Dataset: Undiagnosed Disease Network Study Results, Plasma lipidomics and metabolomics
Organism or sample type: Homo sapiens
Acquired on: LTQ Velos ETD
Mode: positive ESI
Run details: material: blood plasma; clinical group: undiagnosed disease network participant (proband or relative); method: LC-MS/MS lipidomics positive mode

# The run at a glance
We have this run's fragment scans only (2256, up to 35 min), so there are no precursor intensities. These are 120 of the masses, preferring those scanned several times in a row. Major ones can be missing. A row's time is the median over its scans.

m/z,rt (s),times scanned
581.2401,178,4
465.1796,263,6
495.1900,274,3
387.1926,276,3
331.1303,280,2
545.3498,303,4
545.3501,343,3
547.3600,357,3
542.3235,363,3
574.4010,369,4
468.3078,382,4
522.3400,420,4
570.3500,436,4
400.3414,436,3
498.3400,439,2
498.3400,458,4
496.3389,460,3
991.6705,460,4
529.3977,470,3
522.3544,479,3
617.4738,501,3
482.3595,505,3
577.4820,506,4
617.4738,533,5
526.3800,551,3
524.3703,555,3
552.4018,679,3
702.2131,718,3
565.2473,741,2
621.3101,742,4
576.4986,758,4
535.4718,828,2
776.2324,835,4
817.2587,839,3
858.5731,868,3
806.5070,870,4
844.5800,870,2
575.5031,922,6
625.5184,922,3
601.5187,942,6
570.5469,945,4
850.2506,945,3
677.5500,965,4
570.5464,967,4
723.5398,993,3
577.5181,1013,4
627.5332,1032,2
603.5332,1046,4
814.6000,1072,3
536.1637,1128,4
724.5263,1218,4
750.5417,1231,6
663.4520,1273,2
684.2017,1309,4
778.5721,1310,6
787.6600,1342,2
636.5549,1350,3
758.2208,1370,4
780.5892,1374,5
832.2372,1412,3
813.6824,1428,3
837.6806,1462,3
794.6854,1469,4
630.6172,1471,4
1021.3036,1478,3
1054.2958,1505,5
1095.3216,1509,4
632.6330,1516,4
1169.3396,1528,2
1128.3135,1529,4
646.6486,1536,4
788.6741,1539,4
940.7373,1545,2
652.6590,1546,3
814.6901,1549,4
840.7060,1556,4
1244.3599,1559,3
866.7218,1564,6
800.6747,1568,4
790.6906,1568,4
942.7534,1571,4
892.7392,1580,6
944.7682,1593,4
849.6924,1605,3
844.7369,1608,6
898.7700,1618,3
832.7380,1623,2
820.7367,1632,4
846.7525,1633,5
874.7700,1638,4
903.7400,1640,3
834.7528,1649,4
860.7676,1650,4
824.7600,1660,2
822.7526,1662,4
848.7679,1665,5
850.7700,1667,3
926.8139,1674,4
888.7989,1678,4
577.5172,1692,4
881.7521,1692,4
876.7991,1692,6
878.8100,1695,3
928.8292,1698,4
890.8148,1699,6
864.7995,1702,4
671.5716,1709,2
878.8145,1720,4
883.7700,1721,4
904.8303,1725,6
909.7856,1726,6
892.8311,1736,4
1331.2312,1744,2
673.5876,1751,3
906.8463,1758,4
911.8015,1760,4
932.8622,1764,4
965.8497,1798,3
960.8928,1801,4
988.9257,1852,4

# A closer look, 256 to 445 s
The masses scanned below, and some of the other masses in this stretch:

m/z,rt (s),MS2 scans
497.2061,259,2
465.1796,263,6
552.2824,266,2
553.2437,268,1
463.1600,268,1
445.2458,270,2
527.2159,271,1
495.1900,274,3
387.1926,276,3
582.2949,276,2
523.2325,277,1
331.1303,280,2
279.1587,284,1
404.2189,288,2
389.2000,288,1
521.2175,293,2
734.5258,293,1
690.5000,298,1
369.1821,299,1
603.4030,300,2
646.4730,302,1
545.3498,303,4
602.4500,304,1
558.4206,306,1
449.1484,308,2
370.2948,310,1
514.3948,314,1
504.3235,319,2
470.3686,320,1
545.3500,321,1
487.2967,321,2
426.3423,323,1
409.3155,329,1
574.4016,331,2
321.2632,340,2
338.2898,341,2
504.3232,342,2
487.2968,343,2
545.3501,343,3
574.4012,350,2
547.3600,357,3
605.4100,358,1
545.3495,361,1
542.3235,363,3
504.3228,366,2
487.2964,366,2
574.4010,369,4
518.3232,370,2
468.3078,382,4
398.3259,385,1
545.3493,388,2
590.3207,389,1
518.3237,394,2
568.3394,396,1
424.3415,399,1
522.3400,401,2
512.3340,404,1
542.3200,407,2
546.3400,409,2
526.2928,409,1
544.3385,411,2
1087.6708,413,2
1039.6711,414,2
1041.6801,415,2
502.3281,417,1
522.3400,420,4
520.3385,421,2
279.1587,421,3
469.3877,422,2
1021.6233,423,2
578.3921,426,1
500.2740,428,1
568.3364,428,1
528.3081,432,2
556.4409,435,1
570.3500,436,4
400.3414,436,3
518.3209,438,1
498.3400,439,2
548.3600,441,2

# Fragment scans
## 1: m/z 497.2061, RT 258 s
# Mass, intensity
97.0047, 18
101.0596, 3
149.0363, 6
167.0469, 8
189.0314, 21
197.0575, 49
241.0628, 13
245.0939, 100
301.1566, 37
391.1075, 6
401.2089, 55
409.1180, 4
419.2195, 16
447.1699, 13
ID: Tentative composition C21H39O9P2+.
Peaks: 447.1699 = C20H33O7P2+; 401.2089 = C20H34O6P+ (loss of CH5O3P); 301.1566 = C15H26O4P+ (loss of C6H13O5P); 245.0939 = C11H18O4P+; 241.0628 = C11H14O4P+; 197.0575 = C6H14O5P+; 189.0314 = C7H10O4P+; 167.0469 = C5H12O4P+; 149.0363 = C5H10O3P+; 97.0047 = CH6O3P+

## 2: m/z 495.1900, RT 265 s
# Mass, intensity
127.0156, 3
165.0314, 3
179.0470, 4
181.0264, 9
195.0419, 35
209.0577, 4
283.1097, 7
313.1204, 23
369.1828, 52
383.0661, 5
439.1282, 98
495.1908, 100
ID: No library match. Candidate ion formulas, none certain: C21H37O9P2+, score 0.84. Top candidate: [M+H]+ of C21H36O9P2. If C21H37O9P2+: assigned ions: 439.1282 C17H29O9P2+, 383.0661 C13H21O9P2+, 369.1828 C19H30O5P+, 313.1204 C15H22O5P+, 283.1097 C14H20O4P+, 195.0419 C6H12O5P+, 181.0264 C5H10O5P+, 179.0470 C6H12O4P+. Mass differences fit C4H8 to 439.1282.

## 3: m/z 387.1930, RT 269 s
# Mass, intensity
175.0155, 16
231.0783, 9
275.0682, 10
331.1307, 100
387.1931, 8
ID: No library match. Candidate ion formulas, none certain: C19H32O6P+, score 0.23. Mass differences fit C4H8 to 331.1307.

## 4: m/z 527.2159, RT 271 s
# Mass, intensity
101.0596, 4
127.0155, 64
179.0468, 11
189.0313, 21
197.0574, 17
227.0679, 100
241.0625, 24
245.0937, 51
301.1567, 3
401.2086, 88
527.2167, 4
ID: Ion C22H41O10P2+, likely [M+H]+ of C22H40O10P2; structure open.
Chance of each structure for C22H40O10P2 [M+H]+: 0.14 COP(=O)(OC)OCC(CO)(CO)COP(=O)(OC)Oc1ccc(C(C)(C)C)cc1C(C)(C)C (in silico); 0.86 other
Peaks: 527.2167 = C22H41O10P2+ (precursor); 401.2086 = C20H34O6P+ (loss of C2H7O4P); 245.0937 = C11H18O4P+; 241.0625 = C11H14O4P+; 227.0679 = C7H16O6P+; 197.0574 = C6H14O5P+; 189.0313 = C7H10O4P+; 179.0468 = C6H12O4P+; 127.0155 = C2H8O4P+; 101.0596 = C5H9O2+

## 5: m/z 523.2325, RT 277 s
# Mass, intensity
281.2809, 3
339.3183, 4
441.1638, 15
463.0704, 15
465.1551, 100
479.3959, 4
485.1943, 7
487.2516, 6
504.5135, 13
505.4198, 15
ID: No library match. Candidate ion formulas, none certain: C30H35O8+, score 0.09.

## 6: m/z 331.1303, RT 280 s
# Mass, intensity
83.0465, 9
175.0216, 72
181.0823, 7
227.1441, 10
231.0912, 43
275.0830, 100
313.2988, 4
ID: Tentative composition C18H15N6O+. May be an in-source fragment. Much of the strong signal is not assigned to this ion.

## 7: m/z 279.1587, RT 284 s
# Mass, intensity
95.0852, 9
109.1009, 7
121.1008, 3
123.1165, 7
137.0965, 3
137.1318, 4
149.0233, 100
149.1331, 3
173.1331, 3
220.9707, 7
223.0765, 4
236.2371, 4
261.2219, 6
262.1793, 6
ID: Ion C16H23O4+, likely [M+H]+ of C16H22O4; structure open.
Peaks: 149.0233 = C8H5O3+ (loss of C8H18O); 137.1318 = C10H17+ (loss of C6H6O4); 123.1165 = C9H15+ (loss of C7H8O4); 109.1009 = C8H13+ (loss of C8H10O4); 95.0852 = C7H11+ (loss of C9H12O4)

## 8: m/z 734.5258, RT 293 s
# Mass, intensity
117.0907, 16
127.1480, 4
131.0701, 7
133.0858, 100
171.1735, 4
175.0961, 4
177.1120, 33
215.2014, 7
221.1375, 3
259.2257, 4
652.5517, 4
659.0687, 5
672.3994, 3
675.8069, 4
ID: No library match. No formula scored well. Fragments with one fitting formula: 133.0858 C6H13O3+, 131.0701 C6H11O3+, 117.0907 C6H13O2+. Often a marker: 133.0858 (polyethylene glycol unit); isomers are possible.

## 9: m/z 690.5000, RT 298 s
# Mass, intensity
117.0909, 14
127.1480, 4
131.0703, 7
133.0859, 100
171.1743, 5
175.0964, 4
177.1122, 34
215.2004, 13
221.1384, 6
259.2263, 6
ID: Tentatively CCCCCCCCCOCCOCCOCCOCCOCCOCCOCCOCCOCCOCCOCCOCCO (C33H68O13, [M+NH4]+).
Chance of each structure for C33H68O13 [M+NH4]+: 0.68 CCCCCCCCCOCCOCCOCCOCCOCCOCCOCCOCCOCCOCCOCCOCCO; 0.32 other
Peaks: 259.2263 = C15H31O3+; 221.1384 = C10H21O5+; 215.2004 = C13H27O2+; 177.1122 = C8H17O4+; 175.0964 = C8H15O4+; 171.1743 = C11H23O+; 133.0859 = C6H13O3+; 131.0703 = C6H11O3+; 127.1480 = C9H19+; 117.0909 = C6H13O2+

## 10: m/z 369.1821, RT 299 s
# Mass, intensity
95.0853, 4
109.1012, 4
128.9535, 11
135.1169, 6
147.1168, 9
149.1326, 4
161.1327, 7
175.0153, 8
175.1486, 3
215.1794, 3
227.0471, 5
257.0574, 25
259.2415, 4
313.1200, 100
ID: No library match. Candidate ion formulas, none certain: C19H30O5P+, score 0.39. Mass differences fit C4H8 to 313.1200. Fragments with one fitting formula: 161.1327 C12H17+, 147.1168 C11H15+, 135.1169 C10H15+.

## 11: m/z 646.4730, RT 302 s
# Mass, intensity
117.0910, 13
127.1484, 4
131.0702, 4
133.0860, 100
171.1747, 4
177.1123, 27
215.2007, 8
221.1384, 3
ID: Tentatively CCCCCCCCCOCCOCCOCCOCCOCCOCCOCCOCCOCCOCCOCCO (C31H64O12, [M+NH4]+). Class: Organooxygen compounds.
Chance of each structure for C31H64O12 [M+NH4]+: 0.61 CCCCCCCCCOCCOCCOCCOCCOCCOCCOCCOCCOCCOCCOCCO; 0.39 other
Peaks: 215.2007 = C13H27O2+; 177.1123 = C8H17O4+; 171.1747 = C11H23O+; 133.0860 = C6H13O3+; 127.1484 = C9H19+; 117.0910 = C6H13O2+

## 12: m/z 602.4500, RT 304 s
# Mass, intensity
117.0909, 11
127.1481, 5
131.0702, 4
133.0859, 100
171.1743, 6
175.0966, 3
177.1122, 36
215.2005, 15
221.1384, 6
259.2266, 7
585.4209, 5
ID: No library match. Candidate ion formulas, none certain: C35H60N3O5+, score 0.49. Fragments with one fitting formula: 171.1743 C11H23O+, 133.0859 C6H13O3+, 127.1481 C9H19+, 117.0909 C6H13O2+. Often a marker: 133.0859 (polyethylene glycol unit); isomers are possible.

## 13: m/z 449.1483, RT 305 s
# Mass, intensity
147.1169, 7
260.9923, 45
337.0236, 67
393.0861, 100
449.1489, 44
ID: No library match. Candidate ion formulas, none certain: C19H31O8P2+, score 0.40; C24H27NaO5P+, score 0.14. Mass differences fit C4H8 to 393.0861. Fragments with one fitting formula: 147.1169 C11H15+.

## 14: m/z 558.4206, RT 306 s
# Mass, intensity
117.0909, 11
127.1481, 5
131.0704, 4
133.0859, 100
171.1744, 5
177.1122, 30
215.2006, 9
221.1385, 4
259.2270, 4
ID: Tentatively CCCCCCCCCOCCOCCOCCOCCOCCOCCOCCOCCOCCO (C27H56O10, [M+NH4]+).
Chance of each structure for C27H56O10 [M+NH4]+: 0.62 CCCCCCCCCOCCOCCOCCOCCOCCOCCOCCOCCOCCO; 0.38 other
Peaks: 259.2270 = C15H31O3+; 221.1385 = C10H21O5+; 215.2006 = C13H27O2+; 177.1122 = C8H17O4+; 171.1744 = C11H23O+; 133.0859 = C6H13O3+; 127.1481 = C9H19+; 117.0909 = C6H13O2+

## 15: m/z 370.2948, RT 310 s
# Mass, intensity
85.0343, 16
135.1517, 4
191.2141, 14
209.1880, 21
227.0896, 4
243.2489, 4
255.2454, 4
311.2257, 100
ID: Tentative composition C21H40NO4+. Much of the strong signal is not assigned to this ion.

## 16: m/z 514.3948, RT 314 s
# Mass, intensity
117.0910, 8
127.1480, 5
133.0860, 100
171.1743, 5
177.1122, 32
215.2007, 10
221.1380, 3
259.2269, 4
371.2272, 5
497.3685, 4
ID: Tentatively CCCCCCCCCOCCOCCOCCOCCOCCOCCOCCOCCO (C25H52O9, [M+NH4]+). Class: Organooxygen compounds.
Chance of each structure for C25H52O9 [M+NH4]+: 0.56 CCCCCCCCCOCCOCCOCCOCCOCCOCCOCCOCCO; 0.44 other
Peaks: 371.2272 = C16H35O9+ (loss of C9H21N); 259.2269 = C15H31O3+; 215.2007 = C13H27O2+; 177.1122 = C8H17O4+; 171.1743 = C11H23O+; 133.0860 = C6H13O3+; 127.1480 = C9H19+; 117.0910 = C6H13O2+

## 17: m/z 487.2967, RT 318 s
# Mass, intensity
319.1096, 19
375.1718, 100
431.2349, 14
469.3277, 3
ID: Tentatively CC(C)(C)c1cc2c(c(C(C)(C)C)c1)OP(=O)(O)Oc1c(cc(C(C)(C)C)cc1C(C)(C)C)C2 (C29H43O4P, [M+H]+).
Chance of each structure for C29H43O4P [M+H]+: 0.52 CC(C)(C)c1cc2c(c(C(C)(C)C)c1)OP(=O)(O)Oc1c(cc(C(C)(C)C)cc1C(C)(C)C)C2; 0.04 CC(C)(C)c1ccc2c(C(C)(C)C)c1Cc1c(C(C)(C)C)ccc(c1C(C)(C)C)OP(=O)(O)O2; 0.04 COP1(=O)Oc2c(cc(C(C)(C)C)cc2C(C)(C)C)-c2cc(C(C)(C)C)cc(C(C)(C)C)c2O1; 0.04 CC(C)(C)c1cc2c(c(C(C)(C)C)c1)Cc1c(cc(C(C)(C)C)cc1C(C)(C)C)OP(=O)(O)O2; 0.36 other
Peaks: 431.2349 = C25H36O4P+ (loss of C4H8); 375.1718 = C21H28O4P+ (loss of C8H16); 319.1096 = C17H20O4P+ (loss of C12H24)

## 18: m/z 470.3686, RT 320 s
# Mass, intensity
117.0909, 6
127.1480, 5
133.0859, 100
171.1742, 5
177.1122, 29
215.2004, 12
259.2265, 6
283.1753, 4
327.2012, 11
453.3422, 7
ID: Tentatively CCCCCCCCCOCCOCCOCCOCCOCCOCCOCCO (C23H48O8, [M+NH4]+).
Chance of each structure for C23H48O8 [M+NH4]+: 0.54 CCCCCCCCCOCCOCCOCCOCCOCCOCCOCCO; 0.46 other
Peaks: 453.3422 = C23H49O8+ (loss of NH3); 327.2012 = C14H31O8+ (loss of C9H21N); 283.1753 = C12H27O7+ (loss of C11H25NO); 215.2004 = C13H27O2+; 177.1122 = C8H17O4+; 171.1742 = C11H23O+; 133.0859 = C6H13O3+; 127.1480 = C9H19+; 117.0909 = C6H13O2+

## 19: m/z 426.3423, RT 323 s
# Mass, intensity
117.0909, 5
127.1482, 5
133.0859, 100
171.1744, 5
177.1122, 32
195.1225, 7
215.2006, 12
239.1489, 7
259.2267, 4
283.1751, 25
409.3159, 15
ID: Tentatively CCCCCCCCCOCCOCCOCCOCCOCCOCCO (C21H44O7, [M+NH4]+).
Chance of each structure for C21H44O7 [M+NH4]+: 0.53 CCCCCCCCCOCCOCCOCCOCCOCCOCCO; 0.03 CC(C)CCCCCCOCCOCCOCCOCCOCCOCCO (in silico); 0.44 other
Peaks: 409.3159 = C21H45O7+ (loss of NH3); 283.1751 = C12H27O7+ (loss of C9H21N); 239.1489 = C10H23O6+ (loss of C11H25NO); 215.2006 = C13H27O2+; 195.1225 = C8H19O5+; 177.1122 = C8H17O4+; 171.1744 = C11H23O+; 133.0859 = C6H13O3+; 127.1482 = C9H19+; 117.0909 = C6H13O2+

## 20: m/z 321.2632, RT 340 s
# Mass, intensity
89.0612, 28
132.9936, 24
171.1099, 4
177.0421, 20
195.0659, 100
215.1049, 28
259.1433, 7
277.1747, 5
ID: Ion formula C17H37O5+; adduct and structure open. This scan alone may not settle the call. Much of the strong signal is not assigned to this ion.

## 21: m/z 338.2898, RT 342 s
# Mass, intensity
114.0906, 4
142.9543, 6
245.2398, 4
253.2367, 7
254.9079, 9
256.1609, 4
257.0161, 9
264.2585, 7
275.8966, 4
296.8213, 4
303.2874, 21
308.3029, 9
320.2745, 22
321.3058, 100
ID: Tentative composition C17H40NO5+. This ion alone may not settle the call. Much of the strong signal is not assigned to this ion.

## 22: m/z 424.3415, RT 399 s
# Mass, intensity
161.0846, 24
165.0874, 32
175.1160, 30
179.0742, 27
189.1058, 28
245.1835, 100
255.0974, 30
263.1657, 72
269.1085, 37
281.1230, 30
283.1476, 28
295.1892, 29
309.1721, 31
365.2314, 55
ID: Tentative composition C25H46NO4+.

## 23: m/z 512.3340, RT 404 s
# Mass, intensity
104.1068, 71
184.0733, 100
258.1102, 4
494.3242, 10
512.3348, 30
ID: Tentatively the lipid LPC 16:0;O (C24H50NO8P, [M+H]+).
Peaks: 512.3348 = C24H51NO8P+ (precursor); 494.3242 = C24H49NO7P+ (loss of H2O); 258.1102 = C8H21NO6P+; 184.0733 = C5H15NO4P+; 104.1068 = C5H14NO+

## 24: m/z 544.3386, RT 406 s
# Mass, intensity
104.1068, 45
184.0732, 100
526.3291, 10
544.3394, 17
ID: [M+H]+ of LPC 20:4, C28H50NO7P (rule-based lipid annotation). The chain is known only by its carbons and double bonds.
Peaks: 544.3394 = C28H51NO7P+ (precursor); 526.3291 = C28H49NO6P+ (loss of H2O); 184.0732 = C5H15NO4P+; 104.1068 = C5H14NO+

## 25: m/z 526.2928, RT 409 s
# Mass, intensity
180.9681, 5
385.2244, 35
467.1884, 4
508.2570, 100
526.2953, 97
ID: Tentatively the lipid LPE 22:6 (C27H44NO7P, [M+H]+). This scan alone may not settle the call.
Peaks: 526.2953 = C27H45NO7P+ (precursor); 508.2570 = C27H41O7P+•; 385.2244 = C23H31NO4+•

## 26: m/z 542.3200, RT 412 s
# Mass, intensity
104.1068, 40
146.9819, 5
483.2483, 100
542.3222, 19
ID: Ion C26H50NNaO7P+, likely [M+Na]+ of C26H50NO7P; structure open. Class: Glycerophospholipids.
Peaks: 542.3222 = C26H50NNaO7P+ (precursor); 483.2483 = C23H41NaO7P+ (loss of C3H9N); 146.9819 = C2H5NaO4P+; 104.1068 = C5H14NO+

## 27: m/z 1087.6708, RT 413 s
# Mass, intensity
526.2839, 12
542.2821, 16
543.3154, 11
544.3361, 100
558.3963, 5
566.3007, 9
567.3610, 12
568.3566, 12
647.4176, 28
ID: Elutes with scan 24, and together they fit one molecule, C28H50NO7P, as [M+H]+ there and [2M+H]+ here. That would make the ion C56H101N2O14P2+.

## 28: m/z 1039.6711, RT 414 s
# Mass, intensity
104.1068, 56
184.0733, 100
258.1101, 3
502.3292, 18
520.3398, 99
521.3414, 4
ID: Tentative composition C52H101N2O14P2+.
Peaks: 184.0733 = C5H15NO4P+; 104.1068 = C5H14NO+

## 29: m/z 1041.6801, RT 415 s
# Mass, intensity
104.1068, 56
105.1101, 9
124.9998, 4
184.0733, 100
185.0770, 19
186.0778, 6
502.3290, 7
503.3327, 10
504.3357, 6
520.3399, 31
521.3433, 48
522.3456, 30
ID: Tentative composition C52H101N2O14P2+. The selected precursor is its M+2 isotope peak.

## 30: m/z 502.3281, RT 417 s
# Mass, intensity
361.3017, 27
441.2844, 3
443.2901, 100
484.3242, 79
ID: Tentative composition C26H49NO6P+. This scan alone may not settle the call.
Peaks: 443.2901 = C24H44O5P+ (loss of C2H5NO)

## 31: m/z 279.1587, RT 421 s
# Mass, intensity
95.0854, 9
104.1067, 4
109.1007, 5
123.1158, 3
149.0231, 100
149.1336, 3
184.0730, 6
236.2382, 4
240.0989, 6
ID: Tentatively Dibutyl phthalate, CCCCOC(=O)c1ccccc1C(=O)OCCCC or a related isomer (C16H22O4, [M+H]+).
Peaks: 149.0231 = C8H5O3+ (loss of C8H18O); 109.1007 = C8H13+ (loss of C8H10O4); 95.0854 = C7H11+ (loss of C9H12O4)

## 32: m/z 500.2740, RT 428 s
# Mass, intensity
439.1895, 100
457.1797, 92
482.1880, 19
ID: Ion formula C23H44NNaO7P+; adduct and structure open. This scan alone may not settle the call. Much of the strong signal is not assigned to this ion.

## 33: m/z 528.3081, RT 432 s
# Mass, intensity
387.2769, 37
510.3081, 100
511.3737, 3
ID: Ion formula C27H47NO7P+; adduct and structure open. This scan alone may not settle the call. Much of the strong signal is not assigned to this ion.

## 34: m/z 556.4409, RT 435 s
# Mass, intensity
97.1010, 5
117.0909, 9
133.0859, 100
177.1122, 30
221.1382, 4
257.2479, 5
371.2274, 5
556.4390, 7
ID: Likely Octaethylene glycol monododecyl ether, CCCCCCCCCCCCOCCOCCOCCOCCOCCOCCOCCOCCO or a close isomer (C28H58O9, [M+NH4]+). Class: Organooxygen compounds.
Peaks: 556.4390 = C28H62NO9+ (precursor); 371.2274 = C16H35O9+ (loss of C12H27N); 257.2479 = C16H33O2+; 177.1122 = C8H17O4+; 133.0859 = C6H13O3+; 117.0909 = C6H13O2+; 97.1010 = C7H13+

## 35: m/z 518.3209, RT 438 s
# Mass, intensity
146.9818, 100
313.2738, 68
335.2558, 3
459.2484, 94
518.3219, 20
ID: Tentatively the lipid LPC 16:0 (C24H50NO7P, [M+Na]+).
Peaks: 518.3219 = C24H50NNaO7P+ (precursor); 459.2484 = C21H41NaO7P+ (loss of C3H9N); 313.2738 = C19H37O3+; 146.9818 = C2H5NaO4P+

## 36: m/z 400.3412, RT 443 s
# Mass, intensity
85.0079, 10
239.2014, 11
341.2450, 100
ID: Tentative composition C23H46NO4+. This scan alone may not settle the call. Much of the strong signal is not assigned to this ion.

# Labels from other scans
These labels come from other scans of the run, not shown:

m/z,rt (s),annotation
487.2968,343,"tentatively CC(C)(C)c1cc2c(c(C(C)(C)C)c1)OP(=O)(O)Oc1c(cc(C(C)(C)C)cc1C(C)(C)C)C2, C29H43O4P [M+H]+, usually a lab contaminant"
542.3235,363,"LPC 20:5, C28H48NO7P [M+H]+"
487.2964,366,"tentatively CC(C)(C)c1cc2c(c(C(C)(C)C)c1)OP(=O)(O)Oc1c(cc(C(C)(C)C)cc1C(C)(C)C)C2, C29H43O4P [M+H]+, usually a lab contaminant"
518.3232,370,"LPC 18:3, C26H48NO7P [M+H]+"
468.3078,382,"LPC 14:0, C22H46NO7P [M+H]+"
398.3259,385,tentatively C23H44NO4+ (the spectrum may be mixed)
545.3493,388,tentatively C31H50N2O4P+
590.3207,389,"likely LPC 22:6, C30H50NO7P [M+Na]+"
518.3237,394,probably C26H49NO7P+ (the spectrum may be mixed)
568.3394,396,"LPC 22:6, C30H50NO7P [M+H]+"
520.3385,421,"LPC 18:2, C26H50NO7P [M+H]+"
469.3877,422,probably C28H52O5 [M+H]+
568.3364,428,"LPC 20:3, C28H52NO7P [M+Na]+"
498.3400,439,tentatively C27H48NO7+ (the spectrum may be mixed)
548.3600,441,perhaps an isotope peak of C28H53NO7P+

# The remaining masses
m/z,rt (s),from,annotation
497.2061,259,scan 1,tentatively C21H39O9P2+
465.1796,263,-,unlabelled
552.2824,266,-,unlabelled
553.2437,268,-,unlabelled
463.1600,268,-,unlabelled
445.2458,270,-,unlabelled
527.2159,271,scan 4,probably C22H40O10P2 [M+H]+
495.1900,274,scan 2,unlabelled
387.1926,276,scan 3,unlabelled
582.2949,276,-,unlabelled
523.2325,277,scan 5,unlabelled
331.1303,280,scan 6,tentatively C18H15N6O+ (the spectrum may be mixed)
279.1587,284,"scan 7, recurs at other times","probably C16H22O4 [M+H]+ (perhaps background, or a peak's tail)"
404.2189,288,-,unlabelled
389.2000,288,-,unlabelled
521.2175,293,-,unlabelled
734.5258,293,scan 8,unlabelled
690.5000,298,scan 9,"tentatively CCCCCCCCCOCCOCCOCCOCCOCCOCCOCCOCCOCCOCCOCCOCCO, C33H68O13 [M+NH4]+, usually a lab contaminant"
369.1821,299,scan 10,unlabelled
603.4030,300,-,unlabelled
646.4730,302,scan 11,"tentatively CCCCCCCCCOCCOCCOCCOCCOCCOCCOCCOCCOCCOCCOCCO, C31H64O12 [M+NH4]+, usually a lab contaminant"
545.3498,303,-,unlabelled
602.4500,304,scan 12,unlabelled
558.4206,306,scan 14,"tentatively CCCCCCCCCOCCOCCOCCOCCOCCOCCOCCOCCOCCO, C27H56O10 [M+NH4]+, usually a lab contaminant"
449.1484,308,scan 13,unlabelled
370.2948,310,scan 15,tentatively C21H40NO4+ (the spectrum may be mixed)
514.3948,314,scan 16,"tentatively CCCCCCCCCOCCOCCOCCOCCOCCOCCOCCOCCO, C25H52O9 [M+NH4]+, usually a lab contaminant"
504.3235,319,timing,"probably [M+NH4]+ of the molecule that gives 487.2967 (C29H43O4P), usually a lab contaminant"
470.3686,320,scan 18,"tentatively CCCCCCCCCOCCOCCOCCOCCOCCOCCOCCO, C23H48O8 [M+NH4]+, usually a lab contaminant"
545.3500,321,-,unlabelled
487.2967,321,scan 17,"tentatively CC(C)(C)c1cc2c(c(C(C)(C)C)c1)OP(=O)(O)Oc1c(cc(C(C)(C)C)cc1C(C)(C)C)C2, C29H43O4P [M+H]+, usually a lab contaminant"
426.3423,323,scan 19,"tentatively CCCCCCCCCOCCOCCOCCOCCOCCOCCO, C21H44O7 [M+NH4]+, usually a lab contaminant"
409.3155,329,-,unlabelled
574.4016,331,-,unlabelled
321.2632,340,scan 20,probably C17H37O5+ (the spectrum may be mixed)
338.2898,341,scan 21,"tentatively C17H40NO5+ (the spectrum may be mixed), in a PEG-type series, so probably a contaminant"
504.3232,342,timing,"probably [M+NH4]+ of the molecule that gives 487.2968 (C29H43O4P), usually a lab contaminant"
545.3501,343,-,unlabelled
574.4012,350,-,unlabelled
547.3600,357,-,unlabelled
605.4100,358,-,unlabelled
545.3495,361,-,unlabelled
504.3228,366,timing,"probably [M+NH4]+ of the molecule that gives 487.2964 (C29H43O4P), usually a lab contaminant"
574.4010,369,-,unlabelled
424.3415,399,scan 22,tentatively C25H46NO4+
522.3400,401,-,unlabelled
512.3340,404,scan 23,"tentatively LPC 16:0;O, C24H50NO8P [M+H]+"
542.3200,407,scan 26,probably C26H50NO7P [M+Na]+
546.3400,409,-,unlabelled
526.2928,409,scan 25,"tentatively LPE 22:6, C27H44NO7P [M+H]+"
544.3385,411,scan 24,"LPC 20:4, C28H50NO7P [M+H]+"
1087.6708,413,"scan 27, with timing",probably [2M+H]+ of the molecule that gives 544.3385 (LPC 20:4)
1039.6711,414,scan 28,tentatively C52H101N2O14P2+
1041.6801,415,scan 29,perhaps an isotope peak of C52H101N2O14P2+
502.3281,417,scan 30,tentatively C26H49NO6P+
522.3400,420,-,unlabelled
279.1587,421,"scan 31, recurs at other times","tentatively Dibutyl phthalate or an isomer, C16H22O4 [M+H]+, usually a lab contaminant (perhaps background, or a peak's tail)"
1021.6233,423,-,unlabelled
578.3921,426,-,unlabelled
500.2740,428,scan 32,probably C23H44NNaO7P+ (the spectrum may be mixed)
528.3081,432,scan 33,probably C27H47NO7P+ (the spectrum may be mixed)
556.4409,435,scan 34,"likely Octaethylene glycol monododecyl ether or an isomer, C28H58O9 [M+NH4]+, usually a lab contaminant"
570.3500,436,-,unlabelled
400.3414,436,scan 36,tentatively C23H46NO4+ (the spectrum may be mixed)
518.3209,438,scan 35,"tentatively LPC 16:0, C24H50NO7P [M+Na]+"

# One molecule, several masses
- At 321 s, 2 masses probably come from one molecule, tentatively CC(C)(C)c1cc2c(c(C(C)(C)C)c1)OP(=O)(O)Oc1c(cc(C(C)(C)C)cc1C(C)(C)C)C2 (C29H43O4P), usually a lab contaminant: 487.2967 [M+H]+ and 504.3235 [M+NH4]+.
- At 343 s, 2 masses probably come from one molecule, tentatively CC(C)(C)c1cc2c(c(C(C)(C)C)c1)OP(=O)(O)Oc1c(cc(C(C)(C)C)cc1C(C)(C)C)C2 (C29H43O4P), usually a lab contaminant: 487.2968 [M+H]+ and 504.3232 [M+NH4]+.
- At 366 s, 2 masses probably come from one molecule, tentatively CC(C)(C)c1cc2c(c(C(C)(C)C)c1)OP(=O)(O)Oc1c(cc(C(C)(C)C)cc1C(C)(C)C)C2 (C29H43O4P), usually a lab contaminant: 487.2964 [M+H]+ and 504.3228 [M+NH4]+.
- At 411 s, 2 masses probably come from one molecule, LPC 20:4 (C28H50NO7P): 544.3385 [M+H]+ and 1087.6708 [2M+H]+.